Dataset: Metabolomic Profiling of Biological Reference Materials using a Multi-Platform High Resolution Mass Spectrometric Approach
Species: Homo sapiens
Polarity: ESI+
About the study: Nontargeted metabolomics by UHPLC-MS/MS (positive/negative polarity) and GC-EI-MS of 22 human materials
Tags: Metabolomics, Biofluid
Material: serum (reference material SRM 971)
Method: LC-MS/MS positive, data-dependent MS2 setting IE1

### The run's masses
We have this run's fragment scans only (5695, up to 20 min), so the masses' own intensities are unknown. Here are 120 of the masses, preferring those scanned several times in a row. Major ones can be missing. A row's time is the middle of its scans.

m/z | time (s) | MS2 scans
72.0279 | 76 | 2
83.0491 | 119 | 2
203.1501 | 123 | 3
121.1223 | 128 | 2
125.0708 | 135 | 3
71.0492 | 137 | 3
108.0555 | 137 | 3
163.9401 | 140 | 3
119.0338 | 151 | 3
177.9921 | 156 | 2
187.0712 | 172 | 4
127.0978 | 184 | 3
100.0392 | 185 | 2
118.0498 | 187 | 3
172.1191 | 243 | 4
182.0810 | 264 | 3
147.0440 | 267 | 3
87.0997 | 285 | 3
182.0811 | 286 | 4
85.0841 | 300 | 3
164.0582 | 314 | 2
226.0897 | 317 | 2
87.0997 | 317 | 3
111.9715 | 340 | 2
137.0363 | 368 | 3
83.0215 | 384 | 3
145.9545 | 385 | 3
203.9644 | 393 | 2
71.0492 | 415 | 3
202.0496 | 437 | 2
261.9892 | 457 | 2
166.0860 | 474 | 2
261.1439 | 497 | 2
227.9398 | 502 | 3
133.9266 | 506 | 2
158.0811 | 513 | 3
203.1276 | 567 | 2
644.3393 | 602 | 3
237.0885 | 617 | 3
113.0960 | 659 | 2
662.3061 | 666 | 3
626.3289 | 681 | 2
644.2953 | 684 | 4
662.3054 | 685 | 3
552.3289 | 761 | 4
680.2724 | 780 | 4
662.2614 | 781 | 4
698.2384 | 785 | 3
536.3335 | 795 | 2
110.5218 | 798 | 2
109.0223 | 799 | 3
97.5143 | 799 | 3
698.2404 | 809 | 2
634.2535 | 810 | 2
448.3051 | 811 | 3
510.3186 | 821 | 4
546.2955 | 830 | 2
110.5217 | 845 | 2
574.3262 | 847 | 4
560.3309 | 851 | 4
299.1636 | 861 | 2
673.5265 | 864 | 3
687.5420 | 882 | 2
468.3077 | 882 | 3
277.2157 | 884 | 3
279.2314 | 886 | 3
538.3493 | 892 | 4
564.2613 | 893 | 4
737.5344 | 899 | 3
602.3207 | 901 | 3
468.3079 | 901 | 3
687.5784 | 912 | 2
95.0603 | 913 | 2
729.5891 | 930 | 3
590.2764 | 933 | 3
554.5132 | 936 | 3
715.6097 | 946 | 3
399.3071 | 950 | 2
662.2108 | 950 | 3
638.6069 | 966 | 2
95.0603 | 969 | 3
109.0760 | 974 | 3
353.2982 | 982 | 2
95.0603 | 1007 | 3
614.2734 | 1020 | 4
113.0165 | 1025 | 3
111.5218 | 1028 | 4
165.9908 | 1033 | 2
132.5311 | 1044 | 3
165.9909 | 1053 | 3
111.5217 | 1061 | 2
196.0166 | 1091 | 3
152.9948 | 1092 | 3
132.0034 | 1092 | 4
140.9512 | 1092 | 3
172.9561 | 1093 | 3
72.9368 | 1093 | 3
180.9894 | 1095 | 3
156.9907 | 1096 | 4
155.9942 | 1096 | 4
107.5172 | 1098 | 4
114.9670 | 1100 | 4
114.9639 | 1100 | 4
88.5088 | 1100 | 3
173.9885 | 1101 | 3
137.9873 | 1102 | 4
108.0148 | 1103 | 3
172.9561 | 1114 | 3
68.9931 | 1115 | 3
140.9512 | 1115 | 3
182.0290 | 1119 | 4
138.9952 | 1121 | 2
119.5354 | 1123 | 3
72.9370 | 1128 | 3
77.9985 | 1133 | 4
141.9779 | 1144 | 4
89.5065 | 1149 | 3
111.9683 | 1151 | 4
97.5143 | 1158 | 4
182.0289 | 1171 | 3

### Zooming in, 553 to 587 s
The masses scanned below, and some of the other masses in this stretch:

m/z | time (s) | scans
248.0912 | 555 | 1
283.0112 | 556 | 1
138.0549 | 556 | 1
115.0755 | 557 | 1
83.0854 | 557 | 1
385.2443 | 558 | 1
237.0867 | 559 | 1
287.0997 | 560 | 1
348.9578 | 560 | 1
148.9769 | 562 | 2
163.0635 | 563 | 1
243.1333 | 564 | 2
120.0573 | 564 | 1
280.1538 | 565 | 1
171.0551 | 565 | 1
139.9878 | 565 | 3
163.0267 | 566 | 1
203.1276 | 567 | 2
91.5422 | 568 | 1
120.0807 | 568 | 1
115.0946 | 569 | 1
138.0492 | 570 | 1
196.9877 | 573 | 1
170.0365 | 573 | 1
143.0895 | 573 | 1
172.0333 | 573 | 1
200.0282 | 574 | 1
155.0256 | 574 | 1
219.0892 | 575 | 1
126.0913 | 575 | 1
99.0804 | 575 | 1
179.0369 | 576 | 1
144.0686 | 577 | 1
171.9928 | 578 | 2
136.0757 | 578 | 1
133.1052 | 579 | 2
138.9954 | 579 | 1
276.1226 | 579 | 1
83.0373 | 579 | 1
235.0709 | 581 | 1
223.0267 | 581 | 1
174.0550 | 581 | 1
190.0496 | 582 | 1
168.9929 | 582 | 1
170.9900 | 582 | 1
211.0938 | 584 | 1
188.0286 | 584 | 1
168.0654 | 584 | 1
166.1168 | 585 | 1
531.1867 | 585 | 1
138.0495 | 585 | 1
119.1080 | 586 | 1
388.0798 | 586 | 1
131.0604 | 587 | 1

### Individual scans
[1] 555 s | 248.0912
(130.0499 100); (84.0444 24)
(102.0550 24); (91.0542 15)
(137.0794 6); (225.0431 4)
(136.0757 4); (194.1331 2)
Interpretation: Tentatively N-Phenylacetylglutamic acid, O=C(O)CCC(NC(=O)Cc1ccccc1)C(=O)O or a related isomer (C13H15NO5, [M+H-H2O]+). Confidence 0.62. Class: Carboxylic acids and derivatives.
Assigned peaks:
- 130.0499 C5H8NO3+ (C8H6O lost)
- 102.0550 C4H8NO2+ (C9H6O2 lost)
- 91.0542 C7H7+ (C6H7NO4 lost)
- 84.0444 C4H6NO+ (C9H8O3 lost)
Possible structures for C13H15NO5 [M+H-H2O]+ (probability):
- N-Phenylacetylglutamic acid, O=C(O)CCC(NC(=O)Cc1ccccc1)C(=O)O: 0.44
- something else: 0.56

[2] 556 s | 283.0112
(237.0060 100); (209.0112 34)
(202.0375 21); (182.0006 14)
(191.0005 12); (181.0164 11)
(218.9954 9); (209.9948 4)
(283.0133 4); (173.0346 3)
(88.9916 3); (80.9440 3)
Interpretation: Best ion formula, uncertain: C11H8ClN2O5+. Confidence 0.67.
Assigned peaks:
- 283.0133 C11H8ClN2O5+ (precursor)
- 237.0060 C10H6ClN2O3+ (CH2O2 lost)
- 209.9948 C9H5ClNO3+ (C2H3NO2 lost)
- 209.0112 C9H6ClN2O2+ (C2H2O3 lost)
- 202.0375 C10H6N2O3+•
- 191.0005 C9H4ClN2O+ (C2H4O4 lost)
- 182.0006 C8H5ClNO2+ (C3H3NO3 lost)
- 181.0164 C8H6ClN2O+ (C3H2O4 lost)

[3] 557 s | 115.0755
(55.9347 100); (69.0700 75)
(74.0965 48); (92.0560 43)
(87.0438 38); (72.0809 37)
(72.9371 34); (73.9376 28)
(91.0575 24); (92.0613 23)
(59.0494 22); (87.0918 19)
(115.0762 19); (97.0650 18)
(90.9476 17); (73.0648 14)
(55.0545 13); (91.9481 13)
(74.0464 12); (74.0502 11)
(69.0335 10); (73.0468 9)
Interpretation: Likely formula C6H10O2 ([M+H]+, ion C6H11O2+). Much of the strong signal is not assigned to this ion.

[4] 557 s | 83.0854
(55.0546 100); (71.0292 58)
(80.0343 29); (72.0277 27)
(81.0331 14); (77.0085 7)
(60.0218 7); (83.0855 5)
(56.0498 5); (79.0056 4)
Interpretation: Best ion formula, uncertain: C6H11+. This spectrum alone may not be enough to confirm it.

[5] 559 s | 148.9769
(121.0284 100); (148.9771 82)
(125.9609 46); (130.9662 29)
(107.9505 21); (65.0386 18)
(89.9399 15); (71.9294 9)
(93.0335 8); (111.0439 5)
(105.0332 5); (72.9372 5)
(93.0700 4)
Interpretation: Probably not a sample metabolite as such: iron adduct ion, FeC2H7NO3+. Confidence 0.97.

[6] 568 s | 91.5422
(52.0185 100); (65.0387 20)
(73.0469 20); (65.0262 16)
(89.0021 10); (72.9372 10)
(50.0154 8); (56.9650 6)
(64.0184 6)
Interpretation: No annotation.

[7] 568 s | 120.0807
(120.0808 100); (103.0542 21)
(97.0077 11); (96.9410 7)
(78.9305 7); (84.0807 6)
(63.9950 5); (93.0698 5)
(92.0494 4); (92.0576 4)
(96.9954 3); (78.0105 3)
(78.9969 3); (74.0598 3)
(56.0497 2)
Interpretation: The ion is C8H10N+.

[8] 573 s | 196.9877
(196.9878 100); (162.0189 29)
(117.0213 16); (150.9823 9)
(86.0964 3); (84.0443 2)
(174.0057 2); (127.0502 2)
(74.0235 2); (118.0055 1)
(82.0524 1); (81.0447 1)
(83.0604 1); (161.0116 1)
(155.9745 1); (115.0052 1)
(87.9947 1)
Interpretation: Best ion formula, uncertain: C5H7Cl2N2O2+. Confidence 0.67.
Assigned peaks:
- 196.9878 C5H7Cl2N2O2+ (precursor)
- 150.9823 C4H5Cl2N2+ (CH2O2 lost)
- 127.0502 C5H7N2O2+ (Cl2 lost)
- 118.0055 C4H5ClNO+ (CH2ClNO lost)
- 117.0213 C4H6ClN2+ (CHClO2 lost)
- 84.0443 C4H6NO+ (CHCl2NO lost)
- 74.0235 C2H4NO2+ (C3H3Cl2N lost)

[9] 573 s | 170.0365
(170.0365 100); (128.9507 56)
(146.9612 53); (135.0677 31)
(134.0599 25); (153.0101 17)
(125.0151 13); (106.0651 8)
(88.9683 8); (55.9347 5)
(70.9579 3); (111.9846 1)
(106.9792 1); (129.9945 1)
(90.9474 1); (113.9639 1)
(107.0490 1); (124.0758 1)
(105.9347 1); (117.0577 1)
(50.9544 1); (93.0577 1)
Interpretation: Likely inorganic or metal-containing ion. A better scan would help confirm this. Confidence 0.78.

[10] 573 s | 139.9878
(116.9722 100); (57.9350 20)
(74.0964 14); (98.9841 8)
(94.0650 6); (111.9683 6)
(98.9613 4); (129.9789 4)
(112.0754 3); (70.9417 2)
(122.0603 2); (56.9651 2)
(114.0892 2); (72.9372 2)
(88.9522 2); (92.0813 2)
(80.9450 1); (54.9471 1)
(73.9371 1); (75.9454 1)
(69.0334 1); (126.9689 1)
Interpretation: Likely inorganic or metal-containing ion. Confidence 0.80.

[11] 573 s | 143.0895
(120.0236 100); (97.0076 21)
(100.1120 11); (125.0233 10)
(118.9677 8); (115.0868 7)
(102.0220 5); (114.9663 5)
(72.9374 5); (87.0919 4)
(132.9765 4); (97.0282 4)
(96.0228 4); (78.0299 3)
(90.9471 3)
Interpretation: Best ion formula, uncertain: C7H12NO2+. What was isolated is the M+1 isotope of that ion.

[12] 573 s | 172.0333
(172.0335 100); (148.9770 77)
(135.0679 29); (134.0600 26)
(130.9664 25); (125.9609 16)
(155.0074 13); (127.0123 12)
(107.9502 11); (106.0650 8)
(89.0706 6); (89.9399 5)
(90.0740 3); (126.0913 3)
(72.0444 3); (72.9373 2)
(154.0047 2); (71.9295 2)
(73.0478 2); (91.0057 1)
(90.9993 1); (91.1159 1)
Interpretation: Precursor loses NH3 to 155.0074, CH3NO to 127.0123.

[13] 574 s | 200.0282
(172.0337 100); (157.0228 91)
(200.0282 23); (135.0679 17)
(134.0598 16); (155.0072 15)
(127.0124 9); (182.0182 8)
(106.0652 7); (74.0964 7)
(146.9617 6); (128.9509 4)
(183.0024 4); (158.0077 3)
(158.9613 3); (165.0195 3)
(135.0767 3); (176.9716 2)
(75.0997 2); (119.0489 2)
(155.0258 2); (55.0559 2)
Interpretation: Precursor loses CO to 172.0337, HNCO to 157.0228, CH3NO to 155.0072.

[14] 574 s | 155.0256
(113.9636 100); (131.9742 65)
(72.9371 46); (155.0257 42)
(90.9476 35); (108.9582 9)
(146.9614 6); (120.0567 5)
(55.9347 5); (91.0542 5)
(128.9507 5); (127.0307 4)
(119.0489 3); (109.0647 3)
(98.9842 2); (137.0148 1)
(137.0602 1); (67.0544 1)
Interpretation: Likely inorganic or metal-containing ion. Confidence 0.80.

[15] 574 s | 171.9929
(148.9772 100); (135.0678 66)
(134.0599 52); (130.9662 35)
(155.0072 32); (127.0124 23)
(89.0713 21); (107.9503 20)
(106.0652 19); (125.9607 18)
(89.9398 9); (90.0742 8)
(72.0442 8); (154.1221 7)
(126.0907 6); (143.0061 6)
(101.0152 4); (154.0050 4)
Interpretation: Likely inorganic or metal-containing ion. A better scan would help confirm this. Confidence 0.78.

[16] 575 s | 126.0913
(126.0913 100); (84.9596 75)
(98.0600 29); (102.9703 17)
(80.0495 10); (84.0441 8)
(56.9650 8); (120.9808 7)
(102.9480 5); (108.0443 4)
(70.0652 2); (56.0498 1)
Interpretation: Best ion formula, uncertain: C7H12NO+.

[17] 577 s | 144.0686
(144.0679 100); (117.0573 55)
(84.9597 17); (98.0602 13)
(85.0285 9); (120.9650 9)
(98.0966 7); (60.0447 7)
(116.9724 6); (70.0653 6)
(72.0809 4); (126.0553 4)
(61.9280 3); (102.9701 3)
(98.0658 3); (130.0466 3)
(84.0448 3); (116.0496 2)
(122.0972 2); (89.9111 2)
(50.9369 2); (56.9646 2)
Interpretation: Precursor loses HCN to 117.0573.

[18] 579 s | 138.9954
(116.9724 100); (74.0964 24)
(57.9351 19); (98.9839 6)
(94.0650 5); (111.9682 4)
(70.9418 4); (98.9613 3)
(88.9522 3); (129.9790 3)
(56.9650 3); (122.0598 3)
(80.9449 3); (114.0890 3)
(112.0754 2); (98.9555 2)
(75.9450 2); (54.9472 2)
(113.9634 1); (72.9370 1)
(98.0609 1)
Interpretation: Likely inorganic or metal-containing ion. Confidence 0.80.

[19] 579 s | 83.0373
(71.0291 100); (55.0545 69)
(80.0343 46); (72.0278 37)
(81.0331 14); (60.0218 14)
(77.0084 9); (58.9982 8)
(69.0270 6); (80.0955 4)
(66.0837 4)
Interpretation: No confident match or formula.

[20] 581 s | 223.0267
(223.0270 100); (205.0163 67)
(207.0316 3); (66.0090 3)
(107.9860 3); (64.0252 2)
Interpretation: Likely formula C10H7ClN2O2 ([M+H]+, ion C10H8ClN2O2+). Confidence 0.83.
Assigned peaks:
- 223.0270 C10H8ClN2O2+ (precursor)
- 205.0163 C10H6ClN2O+ (H2O lost)

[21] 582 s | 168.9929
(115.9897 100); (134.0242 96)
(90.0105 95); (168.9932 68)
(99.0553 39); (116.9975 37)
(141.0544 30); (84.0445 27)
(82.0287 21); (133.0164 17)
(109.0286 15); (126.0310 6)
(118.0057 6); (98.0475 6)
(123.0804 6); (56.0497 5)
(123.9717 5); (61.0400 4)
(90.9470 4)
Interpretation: The ion is C5H6NaO3S+. Another ion of the same compound would help confirm this. Much of the strong signal is not assigned to this ion.

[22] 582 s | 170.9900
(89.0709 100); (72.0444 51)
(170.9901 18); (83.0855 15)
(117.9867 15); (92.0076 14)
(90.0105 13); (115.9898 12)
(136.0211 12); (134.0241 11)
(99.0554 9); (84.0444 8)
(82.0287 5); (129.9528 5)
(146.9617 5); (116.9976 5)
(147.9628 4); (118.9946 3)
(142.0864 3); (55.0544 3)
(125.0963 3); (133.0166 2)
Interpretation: Unassigned.

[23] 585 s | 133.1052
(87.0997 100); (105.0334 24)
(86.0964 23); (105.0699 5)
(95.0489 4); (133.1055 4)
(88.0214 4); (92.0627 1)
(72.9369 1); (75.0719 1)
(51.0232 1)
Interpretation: The ion is C6H14NO2+. What was isolated is the M+1 isotope of that ion.

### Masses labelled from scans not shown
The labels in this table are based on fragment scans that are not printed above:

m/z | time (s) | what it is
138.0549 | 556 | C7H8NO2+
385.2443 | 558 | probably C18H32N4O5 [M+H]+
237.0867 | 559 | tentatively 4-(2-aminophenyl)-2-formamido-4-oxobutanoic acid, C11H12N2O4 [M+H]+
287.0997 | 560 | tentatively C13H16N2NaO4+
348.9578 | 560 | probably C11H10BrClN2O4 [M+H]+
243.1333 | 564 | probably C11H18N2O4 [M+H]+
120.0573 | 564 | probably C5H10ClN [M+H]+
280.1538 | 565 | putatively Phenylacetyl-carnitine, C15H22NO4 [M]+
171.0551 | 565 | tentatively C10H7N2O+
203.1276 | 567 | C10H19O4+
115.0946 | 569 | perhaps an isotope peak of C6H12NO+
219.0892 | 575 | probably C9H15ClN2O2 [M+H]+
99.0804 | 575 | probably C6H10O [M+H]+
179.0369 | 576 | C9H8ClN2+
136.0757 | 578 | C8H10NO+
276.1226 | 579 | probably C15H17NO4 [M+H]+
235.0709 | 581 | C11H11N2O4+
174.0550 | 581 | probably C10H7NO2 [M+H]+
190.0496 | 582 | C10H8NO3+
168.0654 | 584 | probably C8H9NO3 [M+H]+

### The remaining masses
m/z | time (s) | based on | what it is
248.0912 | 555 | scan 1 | tentatively N-Phenylacetylglutamic acid or an isomer, C13H15NO5 [M+H-H2O]+
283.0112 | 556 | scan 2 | tentatively C11H8ClN2O5+
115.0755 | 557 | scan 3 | probably C6H10O2 [M+H]+ (the spectrum may be mixed)
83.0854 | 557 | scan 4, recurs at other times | tentatively C6H11+ (perhaps background, or a peak's tail)
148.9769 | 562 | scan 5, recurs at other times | probably an iron adduct ion (perhaps background, or a peak's tail)
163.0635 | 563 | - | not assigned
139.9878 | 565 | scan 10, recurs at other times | probably an inorganic or metal-containing ion (perhaps background, or a peak's tail)
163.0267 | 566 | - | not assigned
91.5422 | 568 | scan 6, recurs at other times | not assigned (perhaps background, or a peak's tail)
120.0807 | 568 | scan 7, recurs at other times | probably C8H10N+ (perhaps background, or a peak's tail)
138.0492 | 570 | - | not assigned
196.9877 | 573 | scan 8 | tentatively C5H7Cl2N2O2+
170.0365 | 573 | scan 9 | probably an inorganic or metal-containing ion
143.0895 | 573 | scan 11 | perhaps an isotope peak of C7H12NO2+
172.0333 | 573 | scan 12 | not assigned
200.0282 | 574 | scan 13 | not assigned
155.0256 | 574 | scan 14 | probably an inorganic or metal-containing ion
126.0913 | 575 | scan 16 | tentatively C7H12NO+
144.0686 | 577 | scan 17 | not assigned
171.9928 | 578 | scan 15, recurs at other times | probably an inorganic or metal-containing ion (perhaps background, or a peak's tail)
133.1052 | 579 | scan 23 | perhaps an isotope peak of C6H14NO2+
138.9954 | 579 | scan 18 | probably an inorganic or metal-containing ion
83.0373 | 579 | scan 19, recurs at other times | not assigned (perhaps background, or a peak's tail)
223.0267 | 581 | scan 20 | probably C10H7ClN2O2 [M+H]+
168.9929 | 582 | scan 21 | probably C5H6NaO3S+ (the spectrum may be mixed)
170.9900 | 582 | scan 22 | not assigned
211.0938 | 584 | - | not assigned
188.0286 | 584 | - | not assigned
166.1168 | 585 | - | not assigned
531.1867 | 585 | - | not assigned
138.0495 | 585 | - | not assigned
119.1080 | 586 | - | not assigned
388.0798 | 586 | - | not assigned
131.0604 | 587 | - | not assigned